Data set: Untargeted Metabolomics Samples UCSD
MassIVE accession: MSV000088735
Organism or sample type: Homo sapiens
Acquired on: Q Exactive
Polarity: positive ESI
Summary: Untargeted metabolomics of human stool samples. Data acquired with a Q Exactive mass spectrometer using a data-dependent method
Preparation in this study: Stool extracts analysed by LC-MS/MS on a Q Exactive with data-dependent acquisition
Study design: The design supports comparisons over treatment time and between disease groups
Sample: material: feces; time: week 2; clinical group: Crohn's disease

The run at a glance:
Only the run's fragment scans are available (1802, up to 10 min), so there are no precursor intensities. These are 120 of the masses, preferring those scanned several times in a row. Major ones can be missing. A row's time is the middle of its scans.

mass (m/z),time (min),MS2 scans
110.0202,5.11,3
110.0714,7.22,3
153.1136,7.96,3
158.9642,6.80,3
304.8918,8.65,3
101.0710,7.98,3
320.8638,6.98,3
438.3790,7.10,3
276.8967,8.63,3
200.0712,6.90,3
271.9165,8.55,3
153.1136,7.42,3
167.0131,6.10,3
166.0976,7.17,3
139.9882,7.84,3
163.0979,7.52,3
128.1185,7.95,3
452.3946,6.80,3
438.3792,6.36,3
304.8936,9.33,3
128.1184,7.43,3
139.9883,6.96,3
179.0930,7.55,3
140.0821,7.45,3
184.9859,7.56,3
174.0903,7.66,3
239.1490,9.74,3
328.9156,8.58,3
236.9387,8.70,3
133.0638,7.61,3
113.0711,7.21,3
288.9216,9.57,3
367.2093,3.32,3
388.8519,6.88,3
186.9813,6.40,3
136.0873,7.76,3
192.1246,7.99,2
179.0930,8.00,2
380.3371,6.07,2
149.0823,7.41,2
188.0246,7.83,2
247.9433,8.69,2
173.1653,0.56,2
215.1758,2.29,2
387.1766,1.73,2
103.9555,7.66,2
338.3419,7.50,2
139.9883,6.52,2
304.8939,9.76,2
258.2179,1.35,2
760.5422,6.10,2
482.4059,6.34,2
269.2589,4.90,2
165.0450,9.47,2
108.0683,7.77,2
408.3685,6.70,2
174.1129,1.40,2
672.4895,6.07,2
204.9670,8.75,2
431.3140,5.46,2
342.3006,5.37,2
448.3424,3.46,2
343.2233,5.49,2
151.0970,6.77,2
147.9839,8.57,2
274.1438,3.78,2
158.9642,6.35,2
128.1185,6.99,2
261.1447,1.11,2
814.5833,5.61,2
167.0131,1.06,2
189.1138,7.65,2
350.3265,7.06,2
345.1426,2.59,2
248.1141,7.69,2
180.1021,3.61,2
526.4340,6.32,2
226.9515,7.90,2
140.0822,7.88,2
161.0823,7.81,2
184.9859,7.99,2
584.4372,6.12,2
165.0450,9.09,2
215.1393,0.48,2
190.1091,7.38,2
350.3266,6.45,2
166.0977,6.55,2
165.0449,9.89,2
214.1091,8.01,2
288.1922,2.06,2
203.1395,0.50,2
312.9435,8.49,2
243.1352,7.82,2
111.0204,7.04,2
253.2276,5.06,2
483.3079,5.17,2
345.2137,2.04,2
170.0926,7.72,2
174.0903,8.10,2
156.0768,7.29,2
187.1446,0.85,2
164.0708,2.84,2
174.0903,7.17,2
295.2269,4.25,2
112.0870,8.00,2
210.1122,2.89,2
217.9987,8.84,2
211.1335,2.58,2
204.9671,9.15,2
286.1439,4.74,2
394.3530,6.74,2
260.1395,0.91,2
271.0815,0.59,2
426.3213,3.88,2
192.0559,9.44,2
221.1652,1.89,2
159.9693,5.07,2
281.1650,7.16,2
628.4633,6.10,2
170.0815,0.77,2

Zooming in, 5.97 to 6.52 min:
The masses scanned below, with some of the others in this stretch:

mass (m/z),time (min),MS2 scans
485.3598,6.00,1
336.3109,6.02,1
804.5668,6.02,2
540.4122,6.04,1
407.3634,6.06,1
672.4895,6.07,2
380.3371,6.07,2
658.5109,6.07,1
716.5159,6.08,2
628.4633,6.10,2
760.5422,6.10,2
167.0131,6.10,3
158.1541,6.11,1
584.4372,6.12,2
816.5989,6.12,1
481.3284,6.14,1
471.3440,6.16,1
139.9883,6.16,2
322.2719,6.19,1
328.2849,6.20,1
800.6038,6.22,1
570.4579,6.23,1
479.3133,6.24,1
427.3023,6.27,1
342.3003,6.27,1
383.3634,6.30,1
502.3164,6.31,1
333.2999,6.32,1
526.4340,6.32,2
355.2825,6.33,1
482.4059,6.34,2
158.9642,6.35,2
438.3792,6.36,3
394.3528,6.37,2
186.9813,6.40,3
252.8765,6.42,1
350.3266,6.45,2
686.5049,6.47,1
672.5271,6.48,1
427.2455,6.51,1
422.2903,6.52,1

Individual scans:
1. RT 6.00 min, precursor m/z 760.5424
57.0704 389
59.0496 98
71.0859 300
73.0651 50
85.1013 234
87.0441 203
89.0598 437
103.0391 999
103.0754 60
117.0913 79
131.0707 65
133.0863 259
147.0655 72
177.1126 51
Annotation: [M+NH4]+ of C37H74O14; a weak lead is CCCCCCCCCCCCCOCCOCCOCCOCCOCCOCCOCCOCCOCCOCCOCCOCC(=O)O or something close to it. Likely class: Carboxylic acids and derivatives.
Annotated peaks:
  57.0704 = C4H9+
  59.0496 = C3H7O+
  71.0859 = C5H11+
  73.0651 = C4H9O+
  85.1013 = C6H13+
  87.0441 = C4H7O2+
  89.0598 = C4H9O2+
  103.0391 = C4H7O3+
  103.0754 = C5H11O2+
  117.0913 = C6H13O2+
  131.0707 = C6H11O3+
  133.0863 = C6H13O3+
  147.0655 = C6H11O4+
  177.1126 = C8H17O4+

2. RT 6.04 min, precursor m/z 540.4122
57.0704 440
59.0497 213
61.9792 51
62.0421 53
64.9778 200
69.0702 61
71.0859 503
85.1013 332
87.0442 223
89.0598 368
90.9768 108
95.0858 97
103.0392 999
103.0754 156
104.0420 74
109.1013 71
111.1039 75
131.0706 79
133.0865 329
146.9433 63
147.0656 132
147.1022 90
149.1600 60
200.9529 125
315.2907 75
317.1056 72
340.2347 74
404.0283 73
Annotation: [M+NH4]+ of C27H54O9; a weak lead is CCCCCCCCCCCCCOCCOCCOCCOCCOCCOCCOCC(=O)O or something close to it. Likely class: Carboxylic acids and derivatives.
Annotated peaks:
  57.0704 = C4H9+
  59.0497 = C3H7O+
  69.0702 = C5H9+
  71.0859 = C5H11+
  85.1013 = C6H13+
  87.0442 = C4H7O2+
  89.0598 = C4H9O2+
  95.0858 = C7H11+
  103.0392 = C4H7O3+
  103.0754 = C5H11O2+
  109.1013 = C8H13+
  131.0706 = C6H11O3+
  133.0865 = C6H13O3+
  147.0656 = C6H11O4+
  147.1022 = C7H15O3+
  315.2907 = C19H39O3+
  340.2347 = C15H34NO7+

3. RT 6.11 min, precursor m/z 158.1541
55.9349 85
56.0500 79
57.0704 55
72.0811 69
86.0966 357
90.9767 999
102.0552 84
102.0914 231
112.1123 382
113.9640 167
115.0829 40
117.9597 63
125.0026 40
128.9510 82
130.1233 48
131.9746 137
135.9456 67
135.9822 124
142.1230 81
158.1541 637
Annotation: C9H20NO+; most likely C9H19NO as [M+H]+. No structure assigned.

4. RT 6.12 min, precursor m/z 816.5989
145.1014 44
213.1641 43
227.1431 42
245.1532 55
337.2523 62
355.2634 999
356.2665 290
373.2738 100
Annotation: Tentatively CC(CCC(=O)OC1CCC2(C)C(C1)CC(O)C1C2CC(O)C2(C)C(C(C)CCC(=O)O)CCC12)C1CCC2C3C(O)CC4CC(O)CCC4(C)C3CC(O)C12C (C48H78O9, [M+NH4]+).
Candidates for C48H78O9 [M+NH4]+, with the chance of each:
  CC(CCC(=O)OC1CCC2(C)C(C1)CC(O)C1C2CC(O)C2(C)C(C(C)CCC(=O)O)CCC12)C1CCC2C3C(O)CC4CC(O)CCC4(C)C3CC(O)C12C: 52%
  not listed: 48%
Annotated peaks:
  145.1014 = C11H13+
  213.1641 = C16H21+
  227.1431 = C16H19O+
  245.1532 = C16H21O2+
  337.2523 = C24H33O+
  355.2634 = C24H35O2+
  373.2738 = C24H37O3+

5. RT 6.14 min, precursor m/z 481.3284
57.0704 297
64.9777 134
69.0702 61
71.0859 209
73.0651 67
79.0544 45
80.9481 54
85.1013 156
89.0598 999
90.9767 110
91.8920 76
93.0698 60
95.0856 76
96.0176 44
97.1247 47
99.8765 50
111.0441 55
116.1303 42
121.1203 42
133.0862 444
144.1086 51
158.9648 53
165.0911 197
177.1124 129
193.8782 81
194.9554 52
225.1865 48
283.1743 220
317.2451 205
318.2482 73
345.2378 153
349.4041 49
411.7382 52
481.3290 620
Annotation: Best ion formula, uncertain: C29H46NaO4+.
Annotated peaks:
  57.0704 = C4H9+
  69.0702 = C5H9+
  71.0859 = C5H11+
  73.0651 = C4H9O+
  79.0544 = C6H7+
  85.1013 = C6H13+
  93.0698 = C7H9+
  95.0856 = C7H11+
  111.0441 = C6H7O2+
  165.0911 = C10H13O2+
  317.2451 = C19H34NaO2+ loss of C10H12O2
  481.3290 = C29H46NaO4+ (precursor)

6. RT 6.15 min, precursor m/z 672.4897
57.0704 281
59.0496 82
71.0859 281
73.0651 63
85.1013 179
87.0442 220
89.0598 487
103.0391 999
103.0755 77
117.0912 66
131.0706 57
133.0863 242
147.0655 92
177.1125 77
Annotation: [M+NH4]+ of C33H66O12; a weak lead is CCCCCCCCCCCCCOCCOCCOCCOCCOCCOCCOCCOCCOCCOCC(=O)O or something close to it. Likely class: Carboxylic acids and derivatives.
Annotated peaks:
  57.0704 = C4H9+
  59.0496 = C3H7O+
  71.0859 = C5H11+
  73.0651 = C4H9O+
  85.1013 = C6H13+
  87.0442 = C4H7O2+
  89.0598 = C4H9O2+
  103.0391 = C4H7O3+
  103.0755 = C5H11O2+
  117.0912 = C6H13O2+
  131.0706 = C6H11O3+
  133.0863 = C6H13O3+
  147.0655 = C6H11O4+
  177.1125 = C8H17O4+

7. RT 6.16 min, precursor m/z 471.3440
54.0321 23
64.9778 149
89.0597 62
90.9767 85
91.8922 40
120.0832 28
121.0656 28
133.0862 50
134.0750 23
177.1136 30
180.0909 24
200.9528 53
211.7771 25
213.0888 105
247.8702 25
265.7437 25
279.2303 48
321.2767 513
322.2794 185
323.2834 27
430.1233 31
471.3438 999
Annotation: Best ion formula, uncertain: C28H48NaO4+. This scan alone may not settle the call.
Annotated peaks:
  121.0656 = C8H9O+
  213.0888 = C12H14NaO2+
  279.2303 = C16H32NaO2+ loss of C12H16O2
  321.2767 = C19H38NaO2+ loss of C9H10O2
  471.3438 = C28H48NaO4+ (precursor)

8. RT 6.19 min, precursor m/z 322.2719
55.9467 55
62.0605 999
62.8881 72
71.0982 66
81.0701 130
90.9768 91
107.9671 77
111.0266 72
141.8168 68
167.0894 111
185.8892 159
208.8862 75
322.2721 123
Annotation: [M+Na]+ of C18H37NO2; a weak lead is Palmitoylethanolamide, CCCCCCCCCCCCCCCC(=O)NCCO or something close to it.
Candidates for C18H37NO2 [M+Na]+, with the chance of each:
  Palmitoylethanolamide, CCCCCCCCCCCCCCCC(=O)NCCO: 33%
  not listed: 67%
Annotated peaks:
  62.0605 = C2H8NO+
  81.0701 = C6H9+
  322.2721 = C18H37NNaO2+ (precursor)

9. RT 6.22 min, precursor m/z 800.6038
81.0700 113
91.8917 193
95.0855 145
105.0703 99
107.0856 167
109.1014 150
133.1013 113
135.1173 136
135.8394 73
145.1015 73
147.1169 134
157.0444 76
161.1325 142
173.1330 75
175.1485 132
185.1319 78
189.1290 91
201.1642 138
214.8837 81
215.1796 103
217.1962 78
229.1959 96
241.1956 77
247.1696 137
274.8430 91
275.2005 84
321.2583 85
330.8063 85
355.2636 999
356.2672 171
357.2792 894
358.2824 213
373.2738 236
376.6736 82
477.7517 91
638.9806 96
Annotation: [M+NH4]+ of C48H78O8; a weak lead is CC(CCC(=O)O)C1CCC2C3C(O)CC4CC(OC(=O)CCC(C)C5CCC6C7C(O)CC8CC(O)CCC8(C)C7CC(O)C56C)CCC4(C)C3CCC12C or something close to it. Likely class: Steroids and steroid derivatives.
Candidates for C48H78O8 [M+NH4]+, with the chance of each:
  CC(CCC(=O)O)C1CCC2C3C(O)CC4CC(OC(=O)CCC(C)C5CCC6C7C(O)CC8CC(O)CCC8(C)C7CC(O)C56C)CCC4(C)C3CCC12C: 17%
  CC(CCC(=O)OC1CCC2(C)C(C1)CC(O)C1C2CC(O)C2(C)C(C(C)CCC(=O)O)CCC12)C1CCC2C3C(O)CC4CC(O)CCC4(C)C3CCC12C: 11%
  CC(CCC(=O)OC1CCC2(C)C(C1)CC(O)C1C2CC(O)C2(C)C(C(C)CCC(=O)O)CCC12)C1CCC2C3CCC4CC(O)CCC4(C)C3CC(O)C12C: 5%
  not listed: 67%
Annotated peaks:
  81.0700 = C6H9+
  95.0855 = C7H11+
  105.0703 = C8H9+
  107.0856 = C8H11+
  109.1014 = C8H13+
  133.1013 = C10H13+
  135.1173 = C10H15+
  145.1015 = C11H13+
  147.1169 = C11H15+
  161.1325 = C12H17+
  173.1330 = C13H17+
  175.1485 = C13H19+
  185.1319 = C14H17+
  201.1642 = C15H21+
  215.1796 = C16H23+
  217.1962 = C16H25+
  229.1959 = C17H25+
  241.1956 = C18H25+
  247.1696 = C16H23O2+
  275.2005 = C18H27O2+
  321.2583 = C24H33+
  355.2636 = C24H35O2+
  357.2792 = C24H37O2+
  373.2738 = C24H37O3+

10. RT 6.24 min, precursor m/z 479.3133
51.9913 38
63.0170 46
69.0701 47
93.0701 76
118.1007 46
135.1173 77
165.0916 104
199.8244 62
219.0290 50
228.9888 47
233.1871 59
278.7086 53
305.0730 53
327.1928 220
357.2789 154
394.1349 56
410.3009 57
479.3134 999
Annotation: By mass alone: 165.0916 C10H13O2+, 135.1173 C10H15+, 93.0701 C7H9+, 69.0701 C5H9+. No confident formula. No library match.

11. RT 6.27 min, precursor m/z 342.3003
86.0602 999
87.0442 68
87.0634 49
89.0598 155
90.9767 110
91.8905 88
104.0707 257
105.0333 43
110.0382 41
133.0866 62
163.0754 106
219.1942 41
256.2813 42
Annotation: Likely GABA-C16:0, CCCCCCCCCCCCCCCC(=O)NCCCC(=O)O or a close isomer (C20H39NO3, [M+H]+).
Candidates for C20H39NO3 [M+H]+, with the chance of each:
  GABA-C16:0, CCCCCCCCCCCCCCCC(=O)NCCCC(=O)O: 47%
  N-octadecanoyl-glycine, CCCCCCCCCCCCCCCCCC(=O)NCC(=O)O: 3%
  not listed: 50%
Annotated peaks:
  86.0602 = C4H8NO+
  87.0442 = C4H7O2+
  104.0707 = C4H10NO2+
  105.0333 = C7H5O+

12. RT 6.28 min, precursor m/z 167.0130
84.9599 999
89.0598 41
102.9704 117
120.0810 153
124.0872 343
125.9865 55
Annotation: Reads as calcium adduct ion (CaC5H7N2O2+).

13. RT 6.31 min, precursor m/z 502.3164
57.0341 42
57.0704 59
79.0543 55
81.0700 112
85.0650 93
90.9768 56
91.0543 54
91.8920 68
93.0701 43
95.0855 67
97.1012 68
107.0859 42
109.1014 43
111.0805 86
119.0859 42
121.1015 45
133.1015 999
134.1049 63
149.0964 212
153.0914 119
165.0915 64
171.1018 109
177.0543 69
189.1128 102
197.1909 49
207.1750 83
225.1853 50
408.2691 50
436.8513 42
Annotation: Likely CCCc1ccc(C2OC(C(O)CO)C3OC(c4ccc(CCC)cc4)OC(CCC)C3O2)cc1 (C29H40O6, [M+NH4]+).
Candidates for C29H40O6 [M+NH4]+, with the chance of each:
  CCCc1ccc(C2OC(C(O)CO)C3OC(c4ccc(CCC)cc4)OC(CCC)C3O2)cc1: 76%
  not listed: 24%
Annotated peaks:
  57.0341 = C3H5O+
  57.0704 = C4H9+
  79.0543 = C6H7+
  81.0700 = C6H9+
  85.0650 = C5H9O+
  91.0543 = C7H7+ benzyl/tropylium
  93.0701 = C7H9+
  95.0855 = C7H11+
  97.1012 = C7H13+
  107.0859 = C8H11+
  109.1014 = C8H13+
  111.0805 = C7H11O+
  119.0859 = C9H11+ (*c1ccc(CCC)cc1)
  121.1015 = C9H13+ (*c1ccc(CCC)cc1)
  133.1015 = C10H13+
  149.0964 = C10H13O+
  153.0914 = C9H13O2+
  165.0915 = C10H13O2+
  171.1018 = C9H15O3+
  177.0543 = C10H9O3+
  189.1128 = C9H17O4+
  197.1909 = C13H25O+
  207.1750 = C14H23O+
  225.1853 = C14H25O2+

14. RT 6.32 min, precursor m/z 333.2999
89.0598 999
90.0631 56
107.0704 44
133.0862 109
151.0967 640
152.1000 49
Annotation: Likely 2-[2-(2-tridecoxyethoxy)ethoxy]ethanol, CCCCCCCCCCCCCOCCOCCOCCO or a close isomer (C19H40O4, [M+H]+).
Annotated peaks:
  107.0704 = C4H11O3+
  151.0967 = C6H15O4+ loss of C13H26

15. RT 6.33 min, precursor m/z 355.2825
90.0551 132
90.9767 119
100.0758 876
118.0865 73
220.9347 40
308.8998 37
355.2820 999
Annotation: Elutes with scan 14, and the two masses fit one molecule, C19H40O4, as [M+H]+ there and [M+Na]+ here. So this ion is probably C19H40NaO4+.

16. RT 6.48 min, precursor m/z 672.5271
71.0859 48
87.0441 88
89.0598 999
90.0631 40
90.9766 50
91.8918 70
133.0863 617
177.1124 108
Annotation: [M+NH4]+ of C34H70O11; a weak lead is CCCCCCCCCCCCCCOCCOCCOCCOCCOCCOCCOCCOCCOCCOCCO or something close to it. Likely class: Organooxygen compounds.
Annotated peaks:
  71.0859 = C5H11+
  87.0441 = C4H7O2+
  89.0598 = C4H9O2+
  133.0863 = C6H13O3+
  177.1124 = C8H17O4+

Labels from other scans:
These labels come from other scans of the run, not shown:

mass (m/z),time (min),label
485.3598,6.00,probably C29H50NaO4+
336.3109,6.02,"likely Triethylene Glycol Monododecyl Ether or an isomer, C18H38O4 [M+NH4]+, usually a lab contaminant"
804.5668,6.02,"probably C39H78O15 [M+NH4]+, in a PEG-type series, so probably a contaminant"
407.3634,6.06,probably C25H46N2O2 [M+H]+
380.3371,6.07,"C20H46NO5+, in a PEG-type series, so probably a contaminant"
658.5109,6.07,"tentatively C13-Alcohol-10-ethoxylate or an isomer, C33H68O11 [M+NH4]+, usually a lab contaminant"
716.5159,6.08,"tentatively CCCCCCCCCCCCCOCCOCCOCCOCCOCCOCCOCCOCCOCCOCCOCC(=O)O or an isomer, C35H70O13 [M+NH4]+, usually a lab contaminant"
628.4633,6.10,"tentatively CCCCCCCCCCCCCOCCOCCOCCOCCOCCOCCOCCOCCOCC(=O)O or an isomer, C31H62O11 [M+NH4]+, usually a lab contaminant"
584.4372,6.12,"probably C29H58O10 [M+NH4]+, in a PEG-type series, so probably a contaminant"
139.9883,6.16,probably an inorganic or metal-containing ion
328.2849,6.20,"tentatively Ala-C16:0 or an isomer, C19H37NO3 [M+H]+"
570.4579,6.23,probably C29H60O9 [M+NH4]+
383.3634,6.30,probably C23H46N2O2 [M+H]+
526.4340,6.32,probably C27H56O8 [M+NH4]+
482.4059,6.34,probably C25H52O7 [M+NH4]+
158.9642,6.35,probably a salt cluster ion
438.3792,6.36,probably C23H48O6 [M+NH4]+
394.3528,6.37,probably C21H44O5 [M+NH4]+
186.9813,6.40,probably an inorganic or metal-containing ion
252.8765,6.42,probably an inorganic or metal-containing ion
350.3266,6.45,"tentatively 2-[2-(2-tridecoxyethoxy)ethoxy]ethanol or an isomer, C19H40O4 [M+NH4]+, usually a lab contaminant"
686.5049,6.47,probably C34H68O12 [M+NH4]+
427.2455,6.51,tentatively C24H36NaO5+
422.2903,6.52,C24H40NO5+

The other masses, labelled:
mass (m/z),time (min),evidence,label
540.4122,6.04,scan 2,"tentatively CCCCCCCCCCCCCOCCOCCOCCOCCOCCOCCOCC(=O)O or an isomer, C27H54O9 [M+NH4]+, usually a lab contaminant"
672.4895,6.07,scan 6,"tentatively CCCCCCCCCCCCCOCCOCCOCCOCCOCCOCCOCCOCCOCCOCC(=O)O or an isomer, C33H66O12 [M+NH4]+, usually a lab contaminant"
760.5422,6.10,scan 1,"tentatively CCCCCCCCCCCCCOCCOCCOCCOCCOCCOCCOCCOCCOCCOCCOCCOCC(=O)O or an isomer, C37H74O14 [M+NH4]+, usually a lab contaminant"
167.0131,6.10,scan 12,probably a calcium adduct ion
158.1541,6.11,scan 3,probably C9H19NO [M+H]+
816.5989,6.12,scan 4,"tentatively CC(CCC(=O)OC1CCC2(C)C(C1)CC(O)C1C2CC(O)C2(C)C(C(C)CCC(=O)O)CCC12)C1CCC2C3C(O)CC4CC(O)CCC4(C)C3CC(O)C12C, C48H78O9 [M+NH4]+"
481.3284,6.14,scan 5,tentatively C29H46NaO4+
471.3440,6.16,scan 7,tentatively C28H48NaO4+
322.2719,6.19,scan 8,"tentatively Palmitoylethanolamide or an isomer, C18H37NO2 [M+Na]+"
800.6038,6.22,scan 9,"tentatively CC(CCC(=O)O)C1CCC2C3C(O)CC4CC(OC(=O)CCC(C)C5CCC6C7C(O)CC8CC(O)CCC8(C)C7CC(O)C56C)CCC4(C)C3CCC12C or an isomer, C48H78O8 [M+NH4]+"
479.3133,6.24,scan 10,unknown
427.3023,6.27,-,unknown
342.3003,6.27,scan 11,"likely GABA-C16:0 or an isomer, C20H39NO3 [M+H]+"
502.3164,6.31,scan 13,"likely CCCc1ccc(C2OC(C(O)CO)C3OC(c4ccc(CCC)cc4)OC(CCC)C3O2)cc1, C29H40O6 [M+NH4]+"
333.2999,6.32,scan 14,"likely 2-[2-(2-tridecoxyethoxy)ethoxy]ethanol or an isomer, C19H40O4 [M+H]+, usually a lab contaminant"
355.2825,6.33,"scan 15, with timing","probably [M+Na]+ of the molecule that gives 333.2999 (likely 2-[2-(2-tridecoxyethoxy)ethoxy]ethanol or an isomer), usually a lab contaminant"
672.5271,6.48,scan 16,"tentatively CCCCCCCCCCCCCCOCCOCCOCCOCCOCCOCCOCCOCCOCCOCCO or an isomer, C34H70O11 [M+NH4]+, usually a lab contaminant"

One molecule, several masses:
- At 6.32 min, 2 masses probably come from one molecule, likely 2-[2-(2-tridecoxyethoxy)ethoxy]ethanol or an isomer (C19H40O4), usually a lab contaminant: 333.2999 [M+H]+ and 355.2825 [M+Na]+.